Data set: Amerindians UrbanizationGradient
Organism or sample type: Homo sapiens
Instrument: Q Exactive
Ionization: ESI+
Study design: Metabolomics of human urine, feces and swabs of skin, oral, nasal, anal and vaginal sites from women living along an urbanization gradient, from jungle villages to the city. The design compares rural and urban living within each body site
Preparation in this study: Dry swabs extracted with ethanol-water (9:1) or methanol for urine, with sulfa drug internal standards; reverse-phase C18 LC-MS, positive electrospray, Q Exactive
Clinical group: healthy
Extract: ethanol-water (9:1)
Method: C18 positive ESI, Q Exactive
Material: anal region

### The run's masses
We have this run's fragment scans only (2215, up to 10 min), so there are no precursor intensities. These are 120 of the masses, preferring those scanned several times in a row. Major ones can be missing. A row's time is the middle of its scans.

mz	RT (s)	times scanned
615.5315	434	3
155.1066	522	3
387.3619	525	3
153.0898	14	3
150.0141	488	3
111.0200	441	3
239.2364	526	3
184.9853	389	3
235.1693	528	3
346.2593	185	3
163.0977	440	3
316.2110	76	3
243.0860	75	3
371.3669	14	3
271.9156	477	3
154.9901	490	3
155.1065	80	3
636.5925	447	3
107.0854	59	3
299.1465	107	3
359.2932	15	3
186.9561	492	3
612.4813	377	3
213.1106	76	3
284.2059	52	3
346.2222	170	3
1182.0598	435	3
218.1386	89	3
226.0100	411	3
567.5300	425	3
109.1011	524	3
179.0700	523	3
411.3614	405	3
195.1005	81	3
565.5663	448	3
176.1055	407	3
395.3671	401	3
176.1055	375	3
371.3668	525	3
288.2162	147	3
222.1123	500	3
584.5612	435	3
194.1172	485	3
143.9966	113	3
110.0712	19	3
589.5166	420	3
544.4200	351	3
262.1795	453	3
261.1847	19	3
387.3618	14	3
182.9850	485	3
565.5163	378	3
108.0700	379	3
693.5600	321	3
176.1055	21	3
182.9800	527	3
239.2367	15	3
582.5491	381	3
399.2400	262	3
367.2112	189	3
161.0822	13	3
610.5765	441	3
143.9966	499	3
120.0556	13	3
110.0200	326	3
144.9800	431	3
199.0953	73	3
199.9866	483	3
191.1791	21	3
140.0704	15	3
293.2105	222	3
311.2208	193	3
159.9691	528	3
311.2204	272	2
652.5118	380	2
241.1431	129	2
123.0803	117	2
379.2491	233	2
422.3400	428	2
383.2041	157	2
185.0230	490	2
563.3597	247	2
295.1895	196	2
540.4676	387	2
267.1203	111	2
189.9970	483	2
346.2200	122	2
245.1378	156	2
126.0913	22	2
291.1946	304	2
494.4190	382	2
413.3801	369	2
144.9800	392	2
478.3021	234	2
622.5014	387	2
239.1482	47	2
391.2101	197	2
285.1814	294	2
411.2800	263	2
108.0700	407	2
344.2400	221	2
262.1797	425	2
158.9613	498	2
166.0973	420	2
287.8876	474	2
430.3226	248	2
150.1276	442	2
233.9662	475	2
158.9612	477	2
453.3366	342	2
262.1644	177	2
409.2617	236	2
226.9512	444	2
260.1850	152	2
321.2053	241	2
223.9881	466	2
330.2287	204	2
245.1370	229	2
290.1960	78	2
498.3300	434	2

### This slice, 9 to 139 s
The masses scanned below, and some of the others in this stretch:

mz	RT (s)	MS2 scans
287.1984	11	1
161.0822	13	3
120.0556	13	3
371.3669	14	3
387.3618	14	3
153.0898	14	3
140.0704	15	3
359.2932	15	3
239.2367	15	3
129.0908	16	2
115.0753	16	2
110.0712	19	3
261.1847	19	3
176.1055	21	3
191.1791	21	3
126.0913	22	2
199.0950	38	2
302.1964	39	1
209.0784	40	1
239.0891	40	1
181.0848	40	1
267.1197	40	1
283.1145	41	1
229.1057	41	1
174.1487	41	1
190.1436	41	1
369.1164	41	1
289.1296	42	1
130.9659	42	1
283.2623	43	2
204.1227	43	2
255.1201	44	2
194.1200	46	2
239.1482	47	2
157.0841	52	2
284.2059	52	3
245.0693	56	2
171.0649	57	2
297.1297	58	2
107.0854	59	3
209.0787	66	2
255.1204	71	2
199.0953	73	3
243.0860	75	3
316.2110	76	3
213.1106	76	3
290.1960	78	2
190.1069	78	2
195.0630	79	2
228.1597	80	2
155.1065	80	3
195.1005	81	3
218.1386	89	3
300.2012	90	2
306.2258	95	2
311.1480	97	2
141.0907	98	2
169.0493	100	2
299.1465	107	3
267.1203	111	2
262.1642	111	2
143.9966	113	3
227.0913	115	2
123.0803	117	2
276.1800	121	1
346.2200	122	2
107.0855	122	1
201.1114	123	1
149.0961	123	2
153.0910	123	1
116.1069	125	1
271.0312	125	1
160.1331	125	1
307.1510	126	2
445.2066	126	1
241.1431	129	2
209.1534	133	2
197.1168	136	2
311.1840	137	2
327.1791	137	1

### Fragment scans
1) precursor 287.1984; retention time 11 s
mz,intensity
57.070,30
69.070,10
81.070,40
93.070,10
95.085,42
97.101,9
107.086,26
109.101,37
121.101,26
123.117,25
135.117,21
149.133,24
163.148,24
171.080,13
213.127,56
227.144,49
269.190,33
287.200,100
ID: Ion formula C17H28NaO2+; adduct and structure open. This ion alone may not settle the call.
Peak formulas, by exact mass: 57.070 = C4H9+; 69.070 = C5H9+; 81.070 = C6H9+; 93.070 = C7H9+; 95.085 = C7H11+; 97.101 = C7H13+; 107.086 = C8H11+; 109.101 = C8H13+; 123.117 = C9H15+; 135.117 = C10H15+; 149.133 = C11H17+; 163.148 = C12H19+; 287.200 = C17H28NaO2+ (precursor)

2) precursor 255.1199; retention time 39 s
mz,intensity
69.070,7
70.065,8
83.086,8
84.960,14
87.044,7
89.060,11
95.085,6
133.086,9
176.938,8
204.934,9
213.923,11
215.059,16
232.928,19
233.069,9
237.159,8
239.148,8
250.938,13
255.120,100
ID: Small ions: 95.085 C7H11+, 89.060 C4H9O2+, 87.044 C4H7O2+, 83.086 C6H11+, 70.065 C4H8N+, 69.070 C5H9+. Commonly read as 89.060 (polyethylene glycol unit), 70.065 (proline immonium), though other structures fit.

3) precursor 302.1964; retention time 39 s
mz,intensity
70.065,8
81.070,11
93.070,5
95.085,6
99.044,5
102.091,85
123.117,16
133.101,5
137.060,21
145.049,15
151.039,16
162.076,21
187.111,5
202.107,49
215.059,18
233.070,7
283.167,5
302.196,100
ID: Ion C15H28NO5+, likely [M+H]+ of C15H27NO5; structure open.
Peak formulas, by exact mass: 70.065 = C4H8N+; 81.070 = C6H9+; 93.070 = C7H9+; 95.085 = C7H11+; 99.044 = C5H7O2+; 102.091 = C5H12NO+; 123.117 = C9H15+; 137.060 = C8H9O2+; 145.049 = C6H9O4+; 151.039 = C8H7O3+; 162.076 = C6H12NO4+; 187.111 = C13H15O+; 202.107 = C9H16NO4+; 302.196 = C15H28NO5+ (precursor)

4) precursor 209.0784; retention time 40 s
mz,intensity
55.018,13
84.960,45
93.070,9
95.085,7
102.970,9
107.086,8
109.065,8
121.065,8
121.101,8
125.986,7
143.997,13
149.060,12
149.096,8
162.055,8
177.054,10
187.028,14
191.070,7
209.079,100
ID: Ion formula C9H14NaO4+; adduct and structure open. This ion alone may not settle the call.

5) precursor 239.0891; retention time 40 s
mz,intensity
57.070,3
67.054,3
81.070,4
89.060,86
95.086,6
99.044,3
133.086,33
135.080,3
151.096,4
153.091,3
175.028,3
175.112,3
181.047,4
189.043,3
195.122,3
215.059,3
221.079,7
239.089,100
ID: Ion C10H16NaO5+, likely [M+Na]+ of C10H16O5; structure open. This scan alone may not settle the call.
Peak formulas, by exact mass: 81.070 = C6H9+; 89.060 = C4H9O2+; 95.086 = C7H11+; 151.096 = C6H15O4+ loss of C4HNaO; 181.047 = C7H10NaO4+ loss of C3H6O; 221.079 = C10H14NaO4+ loss of H2O; 239.089 = C10H16NaO5+ (precursor)

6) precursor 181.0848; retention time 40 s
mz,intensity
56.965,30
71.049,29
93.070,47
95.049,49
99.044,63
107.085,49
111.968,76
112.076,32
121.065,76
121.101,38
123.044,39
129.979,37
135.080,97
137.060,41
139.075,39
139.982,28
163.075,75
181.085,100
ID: Mass differences fit H2O to 163.075, CH2O2 to 135.080, C2H4O2 to 121.065, C2H2O3 to 107.085. Small ions: 107.085 C8H11+, 93.070 C7H9+, 71.049 C4H7O+.

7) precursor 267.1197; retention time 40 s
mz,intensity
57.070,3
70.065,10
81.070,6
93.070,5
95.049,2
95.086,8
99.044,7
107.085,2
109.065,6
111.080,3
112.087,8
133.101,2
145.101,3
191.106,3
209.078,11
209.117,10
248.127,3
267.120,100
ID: Small ions: 107.085 C8H11+, 99.044 C5H7O2+, 95.086 C7H11+, 93.070 C7H9+, 81.070 C6H9+, 70.065 C4H8N+, 57.070 C4H9+. Commonly read as 70.065 (proline immonium), though other structures fit.

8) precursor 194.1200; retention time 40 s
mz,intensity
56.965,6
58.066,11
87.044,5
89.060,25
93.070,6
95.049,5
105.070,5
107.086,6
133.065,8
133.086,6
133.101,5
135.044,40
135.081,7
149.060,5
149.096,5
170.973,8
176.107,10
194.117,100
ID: Ion C11H16NO2+, likely [M+H]+ of C11H15NO2; structure open.
Peak formulas, by exact mass: 58.066 = C3H8N+; 87.044 = C4H7O2+; 93.070 = C7H9+; 95.049 = C6H7O+ loss of C5H9NO; 105.070 = C8H9+ loss of C3H7NO2; 107.086 = C8H11+ loss of C3H5NO2; 133.065 = C9H9O+ loss of C2H7NO; 135.044 = C8H7O2+ loss of C3H9N; 135.081 = C9H11O+ loss of C2H5NO; 149.060 = C9H9O2+ loss of C2H7N; 149.096 = C10H13O+ loss of CH3NO; 176.107 = C11H14NO+ loss of H2O; 194.117 = C11H16NO2+ (precursor)

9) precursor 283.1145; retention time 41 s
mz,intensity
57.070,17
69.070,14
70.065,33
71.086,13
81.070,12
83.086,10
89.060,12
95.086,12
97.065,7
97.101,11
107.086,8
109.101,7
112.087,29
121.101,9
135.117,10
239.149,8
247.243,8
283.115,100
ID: Small ions: 109.101 C8H13+, 107.086 C8H11+, 97.101 C7H13+, 95.086 C7H11+, 89.060 C4H9O2+, 83.086 C6H11+, 81.070 C6H9+, 71.086 C5H11+, 70.065 C4H8N+, 69.070 C5H9+, 57.070 C4H9+. Commonly read as 89.060 (polyethylene glycol unit), 70.065 (proline immonium), though other structures fit.

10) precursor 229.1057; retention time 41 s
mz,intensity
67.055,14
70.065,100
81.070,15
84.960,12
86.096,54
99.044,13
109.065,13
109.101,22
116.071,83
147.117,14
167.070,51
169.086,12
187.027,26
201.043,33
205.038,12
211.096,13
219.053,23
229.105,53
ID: Mass differences fit H2O to 211.096, C2H4O2 to 169.086. Small ions: 109.101 C8H13+, 86.096 C5H12N+, 81.070 C6H9+, 70.065 C4H8N+, 67.055 C5H7+. Commonly read as 86.096 (leucine or isoleucine immonium), 70.065 (proline immonium), though other structures fit.

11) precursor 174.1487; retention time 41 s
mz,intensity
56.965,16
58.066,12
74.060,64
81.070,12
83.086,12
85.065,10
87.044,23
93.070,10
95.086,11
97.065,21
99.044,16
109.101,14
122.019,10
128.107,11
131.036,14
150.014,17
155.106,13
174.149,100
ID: [M+H]+ of C9H19NO2; a weak lead is CC1(C)CC(O)CC(C)(C)N1O or something close to it.
Chance of each structure for C9H19NO2 [M+H]+: 0.37 CC1(C)CC(O)CC(C)(C)N1O; 0.63 not listed
Peak formulas, by exact mass: 58.066 = C3H8N+; 74.060 = C3H8NO+; 81.070 = C6H9+; 83.086 = C6H11+ loss of C3H9NO2; 85.065 = C5H9O+ loss of C4H11NO; 87.044 = C4H7O2+ loss of C5H13N; 93.070 = C7H9+; 95.086 = C7H11+; 97.065 = C6H9O+; 109.101 = C8H13+; 128.107 = C7H14NO+ loss of C2H6O; 174.149 = C9H20NO2+ (precursor)

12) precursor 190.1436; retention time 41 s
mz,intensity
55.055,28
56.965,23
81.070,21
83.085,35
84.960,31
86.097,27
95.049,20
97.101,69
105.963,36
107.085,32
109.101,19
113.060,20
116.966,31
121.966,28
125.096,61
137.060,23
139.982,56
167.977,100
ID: Tentative composition C9H20NO3+.
Peak formulas, by exact mass: 55.055 = C4H7+; 81.070 = C6H9+; 83.085 = C6H11+; 86.097 = C5H12N+; 95.049 = C6H7O+; 97.101 = C7H13+ loss of C2H7NO3; 107.085 = C8H11+; 109.101 = C8H13+; 113.060 = C6H9O2+

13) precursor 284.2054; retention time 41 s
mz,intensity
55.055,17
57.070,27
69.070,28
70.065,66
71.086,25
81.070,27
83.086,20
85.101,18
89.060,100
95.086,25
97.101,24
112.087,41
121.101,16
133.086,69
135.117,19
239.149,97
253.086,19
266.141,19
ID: Ion formula C12H30NO6+; adduct and structure open. Class: Organooxygen compounds. This scan alone may not settle the call.
Peak formulas, by exact mass: 55.055 = C4H7+; 57.070 = C4H9+; 69.070 = C5H9+; 71.086 = C5H11+; 81.070 = C6H9+; 83.086 = C6H11+; 85.101 = C6H13+; 89.060 = C4H9O2+; 95.086 = C7H11+; 97.101 = C7H13+; 135.117 = C10H15+; 239.149 = C10H23O6+ loss of C2H7N

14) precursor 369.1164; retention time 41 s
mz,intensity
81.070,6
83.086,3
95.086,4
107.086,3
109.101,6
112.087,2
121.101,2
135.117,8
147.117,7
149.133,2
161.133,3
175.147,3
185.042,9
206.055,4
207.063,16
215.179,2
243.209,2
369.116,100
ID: Ion C15H22NaO9+, likely [M+Na]+ of C15H22O9; structure open.
Peak formulas, by exact mass: 81.070 = C6H9+; 83.086 = C6H11+; 95.086 = C7H11+; 107.086 = C8H11+; 109.101 = C8H13+; 135.117 = C10H15+; 147.117 = C11H15+; 149.133 = C11H17+; 161.133 = C12H17+; 185.042 = C6H10NaO5+; 206.055 = C9H11NaO4+•; 207.063 = C9H12NaO4+; 369.116 = C15H22NaO9+ (precursor)

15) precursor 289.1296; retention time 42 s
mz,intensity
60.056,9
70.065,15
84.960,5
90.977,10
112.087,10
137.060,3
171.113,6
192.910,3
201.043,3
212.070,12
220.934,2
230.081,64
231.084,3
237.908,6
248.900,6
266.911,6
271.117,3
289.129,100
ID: Tentative composition C14H17N4O3+.
Peak formulas, by exact mass: 70.065 = C4H8N+; 112.087 = C5H10N3+; 137.060 = C8H9O2+; 212.070 = C13H10NO2+ loss of CH7N3O; 230.081 = C13H12NO3+ loss of CH5N3; 289.129 = C14H17N4O3+ (precursor)

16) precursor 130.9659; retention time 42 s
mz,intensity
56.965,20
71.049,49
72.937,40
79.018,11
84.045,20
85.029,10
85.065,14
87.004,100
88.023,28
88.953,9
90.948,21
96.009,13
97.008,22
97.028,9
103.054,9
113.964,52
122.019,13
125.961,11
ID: Reads as iron adduct ion (FeC2H5NO2+).

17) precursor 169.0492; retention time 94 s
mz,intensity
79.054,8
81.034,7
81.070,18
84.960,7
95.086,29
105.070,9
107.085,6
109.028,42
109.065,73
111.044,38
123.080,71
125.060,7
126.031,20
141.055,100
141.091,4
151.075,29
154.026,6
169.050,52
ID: Ion C8H9O4+, likely [M+H]+ of C8H8O4; structure open.
Chance of each structure for C8H8O4 [M+H]+: 0.18 2,6-Dimethoxyquinone, COC1=CC(=O)C=C(OC)C1=O; 0.14 2,5-Dimethoxy-1,4-benzoquinone, COC1=CC(=O)C(OC)=CC1=O; 0.05 4,5-dimethoxycyclohexa-3,5-diene-1,2-dione, COC1=CC(=O)C(=O)C=C1OC; 0.04 3,5-dimethoxycyclohexa-3,5-diene-1,2-dione, COC1=CC(=O)C(=O)C(OC)=C1; 0.59 not listed
Peak formulas, by exact mass: 79.054 = C6H7+ loss of C2H2O4; 81.034 = C5H5O+ loss of C3H4O3; 81.070 = C6H9+ loss of C2O4; 109.028 = C6H5O2+ loss of C2H4O2; 111.044 = C6H7O2+ loss of C2H2O2; 125.060 = C7H9O2+ loss of CO2; 126.031 = C6H6O3+•; 141.055 = C7H9O3+ loss of CO; 169.050 = C8H9O4+ (precursor)

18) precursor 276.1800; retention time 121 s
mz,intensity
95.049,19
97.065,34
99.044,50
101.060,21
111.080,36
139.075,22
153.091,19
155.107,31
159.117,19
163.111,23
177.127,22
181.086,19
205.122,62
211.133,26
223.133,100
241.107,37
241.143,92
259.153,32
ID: Ion C13H26NO5+, likely [M+NH4]+ of C13H22O5; structure open.
Peak formulas, by exact mass: 95.049 = C6H7O+; 97.065 = C6H9O+; 99.044 = C5H7O2+; 101.060 = C5H9O2+; 111.080 = C7H11O+; 139.075 = C8H11O2+; 155.107 = C9H15O2+; 159.117 = C12H15+; 163.111 = C11H15O+; 177.127 = C12H17O+; 181.086 = C10H13O3+; 205.122 = C13H17O2+; 211.133 = C12H19O3+; 223.133 = C13H19O3+ loss of 2 H2O + NH3; 241.143 = C13H21O4+ loss of H2O + NH3; 259.153 = C13H23O5+ loss of NH3

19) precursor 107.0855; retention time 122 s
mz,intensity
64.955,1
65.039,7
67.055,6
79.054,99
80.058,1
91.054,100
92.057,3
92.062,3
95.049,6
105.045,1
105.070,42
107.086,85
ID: Ion formula C8H11+; adduct and structure open.
Peak formulas, by exact mass: 65.039 = C5H5+ loss of C3H6; 67.055 = C5H7+ loss of C3H4; 79.054 = C6H7+ loss of C2H4; 91.054 = C7H7+ loss of CH4; 107.086 = C8H11+ (precursor)

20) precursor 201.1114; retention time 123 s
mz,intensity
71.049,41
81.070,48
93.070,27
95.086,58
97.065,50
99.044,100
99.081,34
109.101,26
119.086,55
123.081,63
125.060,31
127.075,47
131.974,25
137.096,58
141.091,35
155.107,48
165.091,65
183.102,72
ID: Ion C10H17O4+, likely [M+H]+ of C10H16O4; structure open.
Chance of each structure for C10H16O4 [M+H]+: 0.31 6,9-dioxo-decanoic acid, CC(=O)CCC(=O)CCCCC(=O)O; 0.69 not listed
Peak formulas, by exact mass: 71.049 = C4H7O+; 81.070 = C6H9+; 93.070 = C7H9+; 95.086 = C7H11+; 97.065 = C6H9O+; 99.044 = C5H7O2+; 99.081 = C6H11O+; 109.101 = C8H13+ loss of C2H4O4; 119.086 = C9H11+; 125.060 = C7H9O2+ loss of C3H8O2; 127.075 = C7H11O2+ loss of C3H6O2; 137.096 = C9H13O+ loss of CH2O2 + H2O; 141.091 = C8H13O2+ loss of C2H4O2; 155.107 = C9H15O2+ loss of CH2O2; 165.091 = C10H13O2+ loss of 2 H2O; 183.102 = C10H15O3+ loss of H2O

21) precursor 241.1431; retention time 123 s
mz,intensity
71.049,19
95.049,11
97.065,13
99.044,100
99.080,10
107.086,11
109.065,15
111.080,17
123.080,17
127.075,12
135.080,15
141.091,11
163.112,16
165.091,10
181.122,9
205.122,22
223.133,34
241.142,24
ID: Ion formula C13H21O4+; adduct and structure open.
Peak formulas, by exact mass: 71.049 = C4H7O+; 95.049 = C6H7O+; 97.065 = C6H9O+; 99.044 = C5H7O2+; 99.080 = C6H11O+; 107.086 = C8H11+; 109.065 = C7H9O+; 111.080 = C7H11O+; 127.075 = C7H11O2+; 135.080 = C9H11O+; 141.091 = C8H13O2+; 163.112 = C11H15O+ loss of C2H6O3; 165.091 = C10H13O2+ loss of C3H8O2; 181.122 = C11H17O2+ loss of C2H4O2; 205.122 = C13H17O2+ loss of 2 H2O; 223.133 = C13H19O3+ loss of H2O; 241.142 = C13H21O4+ (precursor)

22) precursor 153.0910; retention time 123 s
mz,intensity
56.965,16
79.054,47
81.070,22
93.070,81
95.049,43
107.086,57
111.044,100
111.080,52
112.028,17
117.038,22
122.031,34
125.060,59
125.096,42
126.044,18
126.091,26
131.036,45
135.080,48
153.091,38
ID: Ion formula C9H13O2+; adduct and structure open.
Peak formulas, by exact mass: 79.054 = C6H7+ loss of C3H6O2; 81.070 = C6H9+ loss of C3H4O2; 93.070 = C7H9+ loss of C2H4O2; 95.049 = C6H7O+ loss of C3H6O; 107.086 = C8H11+ loss of CH2O2; 111.044 = C6H7O2+ loss of C3H6; 111.080 = C7H11O+ loss of C2H2O; 125.060 = C7H9O2+ loss of C2H4; 135.080 = C9H11O+ loss of H2O; 153.091 = C9H13O2+ (precursor)

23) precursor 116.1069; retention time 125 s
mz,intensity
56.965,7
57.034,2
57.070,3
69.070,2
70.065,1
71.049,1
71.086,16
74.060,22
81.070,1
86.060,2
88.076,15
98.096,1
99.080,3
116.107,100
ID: Ion formula C6H14NO+; adduct and structure open. Class: Fatty Acyls.
Peak formulas, by exact mass: 57.034 = C3H5O+ loss of C3H9N; 57.070 = C4H9+ loss of C2H5NO; 69.070 = C5H9+ loss of CH5NO; 71.049 = C4H7O+ loss of C2H7N; 71.086 = C5H11+ loss of CH3NO; 74.060 = C3H8NO+ loss of C3H6; 86.060 = C4H8NO+ loss of C2H6; 88.076 = C4H10NO+ loss of C2H4; 99.080 = C6H11O+ loss of NH3; 116.107 = C6H14NO+ (precursor)

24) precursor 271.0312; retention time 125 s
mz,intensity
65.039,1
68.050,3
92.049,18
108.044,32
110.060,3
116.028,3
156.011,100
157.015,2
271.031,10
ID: Level 2: sulfamethizole | C9H10N4O2S2 | [M+H]+ | Cc1nnc(NS(=O)(=O)c2ccc(N)cc2)s1.
Peak formulas, by exact mass: 92.049 = C6H6N+ from *c1ccc(N)cc1; 108.044 = C6H6NO+; 110.060 = C6H8NO+; 116.028 = C3H6N3S+; 156.011 = C6H6NO2S+ from *S(=O)(=O)c1ccc(N)cc1; 271.031 = C9H11N4O2S2+ (precursor)

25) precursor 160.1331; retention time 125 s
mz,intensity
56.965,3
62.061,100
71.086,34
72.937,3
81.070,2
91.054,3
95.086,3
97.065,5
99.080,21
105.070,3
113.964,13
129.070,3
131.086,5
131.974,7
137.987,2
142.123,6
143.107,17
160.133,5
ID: Ion formula C8H18NO2+; adduct and structure open.
Peak formulas, by exact mass: 62.061 = C2H8NO+ loss of C6H10O; 71.086 = C5H11+ loss of C3H7NO2; 97.065 = C6H9O+; 99.080 = C6H11O+ loss of C2H7NO; 142.123 = C8H16NO+ loss of H2O; 143.107 = C8H15O2+ loss of NH3; 160.133 = C8H18NO2+ (precursor)

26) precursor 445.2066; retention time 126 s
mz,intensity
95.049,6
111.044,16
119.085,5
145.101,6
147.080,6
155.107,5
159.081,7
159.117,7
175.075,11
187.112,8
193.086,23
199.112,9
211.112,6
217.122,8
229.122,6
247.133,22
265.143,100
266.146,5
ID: C21H32O10, [M+H]+, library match (level 2). SMILES CC(C=CC1(O)C2(C)COC1(C)CC(OC1OC(CO)C(O)C(O)C1O)C2)=CC(=O)O Stereochemistry is not determined.
Peak formulas, by exact mass: 95.049 = C6H7O+; 111.044 = C6H7O2+; 119.085 = C9H11+; 145.101 = C11H13+; 147.080 = C10H11O+; 159.081 = C11H11O+; 159.117 = C12H15+; 175.075 = C11H11O2+; 187.112 = C13H15O+; 193.086 = C11H13O3+; 199.112 = C14H15O+; 211.112 = C15H15O+; 217.122 = C14H17O2+; 229.122 = C15H17O2+; 247.133 = C15H19O3+; 265.143 = C15H21O4+

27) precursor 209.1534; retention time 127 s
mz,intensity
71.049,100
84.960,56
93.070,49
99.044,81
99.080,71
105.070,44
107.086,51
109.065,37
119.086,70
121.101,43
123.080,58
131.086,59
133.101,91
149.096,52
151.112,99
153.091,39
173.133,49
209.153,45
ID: Ion formula C13H21O2+; adduct and structure open.
Peak formulas, by exact mass: 71.049 = C4H7O+; 93.070 = C7H9+; 99.044 = C5H7O2+; 99.080 = C6H11O+; 105.070 = C8H9+; 107.086 = C8H11+; 109.065 = C7H9O+; 119.086 = C9H11+ loss of C4H10O2; 131.086 = C10H11+; 149.096 = C10H13O+ loss of C3H8O; 151.112 = C10H15O+ loss of C3H6O; 153.091 = C9H13O2+ loss of C4H8; 173.133 = C13H17+ loss of 2 H2O; 209.153 = C13H21O2+ (precursor)

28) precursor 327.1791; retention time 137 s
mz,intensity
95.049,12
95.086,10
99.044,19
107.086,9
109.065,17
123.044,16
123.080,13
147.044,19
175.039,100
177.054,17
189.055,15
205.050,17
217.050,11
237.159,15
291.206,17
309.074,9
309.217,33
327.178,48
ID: Tentative composition C15H28NaO6+. This ion alone may not settle the call.

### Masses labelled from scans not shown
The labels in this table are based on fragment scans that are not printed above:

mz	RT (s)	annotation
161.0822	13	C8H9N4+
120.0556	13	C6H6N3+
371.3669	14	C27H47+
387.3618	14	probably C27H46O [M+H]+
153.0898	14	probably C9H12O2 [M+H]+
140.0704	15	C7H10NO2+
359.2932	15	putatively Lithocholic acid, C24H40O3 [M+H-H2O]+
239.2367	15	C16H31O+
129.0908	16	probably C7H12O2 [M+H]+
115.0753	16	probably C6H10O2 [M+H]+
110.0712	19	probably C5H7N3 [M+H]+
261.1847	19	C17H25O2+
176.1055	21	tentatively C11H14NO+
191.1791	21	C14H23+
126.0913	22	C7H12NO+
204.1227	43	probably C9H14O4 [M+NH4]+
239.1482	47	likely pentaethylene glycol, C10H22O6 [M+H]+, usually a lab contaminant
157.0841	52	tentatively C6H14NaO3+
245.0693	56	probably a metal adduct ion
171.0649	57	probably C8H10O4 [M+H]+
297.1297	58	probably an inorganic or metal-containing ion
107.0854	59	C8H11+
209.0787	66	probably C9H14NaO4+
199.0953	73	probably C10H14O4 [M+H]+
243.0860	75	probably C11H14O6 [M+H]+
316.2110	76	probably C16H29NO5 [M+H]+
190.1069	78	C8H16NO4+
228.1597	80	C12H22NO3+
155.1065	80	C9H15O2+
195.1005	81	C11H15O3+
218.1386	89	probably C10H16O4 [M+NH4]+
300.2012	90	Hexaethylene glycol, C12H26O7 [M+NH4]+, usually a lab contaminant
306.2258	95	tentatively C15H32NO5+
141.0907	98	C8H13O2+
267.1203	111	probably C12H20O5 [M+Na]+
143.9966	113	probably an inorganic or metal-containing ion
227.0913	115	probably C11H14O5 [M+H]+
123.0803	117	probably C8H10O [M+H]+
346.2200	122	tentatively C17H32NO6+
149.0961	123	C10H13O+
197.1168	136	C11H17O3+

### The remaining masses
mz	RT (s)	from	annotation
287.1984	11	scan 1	probably C17H28NaO2+
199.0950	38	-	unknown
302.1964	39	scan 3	probably C15H27NO5 [M+H]+
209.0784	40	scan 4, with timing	probably [M+Na]+ of the molecule that gives 204.1227 (C9H14O4)
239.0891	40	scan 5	probably C10H16O5 [M+Na]+
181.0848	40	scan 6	unknown
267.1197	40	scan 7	unknown
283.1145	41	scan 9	unknown
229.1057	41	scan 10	unknown
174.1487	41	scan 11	tentatively CC1(C)CC(O)CC(C)(C)N1O or an isomer, C9H19NO2 [M+H]+
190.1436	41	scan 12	tentatively C9H20NO3+
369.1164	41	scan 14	probably C15H22O9 [M+Na]+
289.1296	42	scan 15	tentatively C14H17N4O3+
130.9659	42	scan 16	probably an iron adduct ion
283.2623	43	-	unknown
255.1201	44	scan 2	unknown
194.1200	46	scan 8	probably C11H15NO2 [M+H]+
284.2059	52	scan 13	probably C12H30NO6+
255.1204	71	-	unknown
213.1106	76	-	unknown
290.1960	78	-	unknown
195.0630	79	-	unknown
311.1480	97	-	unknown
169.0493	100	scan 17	probably C8H8O4 [M+H]+
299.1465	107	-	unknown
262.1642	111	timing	probably [M+NH4]+ of the molecule that gives 267.1203 (C12H20O5)
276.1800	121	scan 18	probably C13H22O5 [M+NH4]+
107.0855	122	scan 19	C8H11+
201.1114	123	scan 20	probably C10H16O4 [M+H]+
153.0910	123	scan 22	C9H13O2+
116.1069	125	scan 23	C6H14NO+
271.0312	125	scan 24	putatively sulfamethizole, C9H10N4O2S2 [M+H]+, often an added standard
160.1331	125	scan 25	C8H18NO2+
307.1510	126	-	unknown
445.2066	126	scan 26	putatively CC(C=CC1(O)C2(C)COC1(C)CC(OC1OC(CO)C(O)C(O)C1O)C2)=CC(=O)O or an isomer, C21H32O10 [M+H]+
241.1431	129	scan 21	C13H21O4+
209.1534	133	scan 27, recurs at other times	C13H21O2+ (perhaps background, or a peak's tail)
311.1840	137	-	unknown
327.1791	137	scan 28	tentatively C15H28NaO6+

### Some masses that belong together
- At 43 s, 2 masses probably come from one molecule, C9H14O4: 204.1227 [M+NH4]+ and 209.0784 [M+Na]+.
- At 111 s, 2 masses probably come from one molecule, C12H20O5: 267.1203 [M+Na]+ and 262.1642 [M+NH4]+.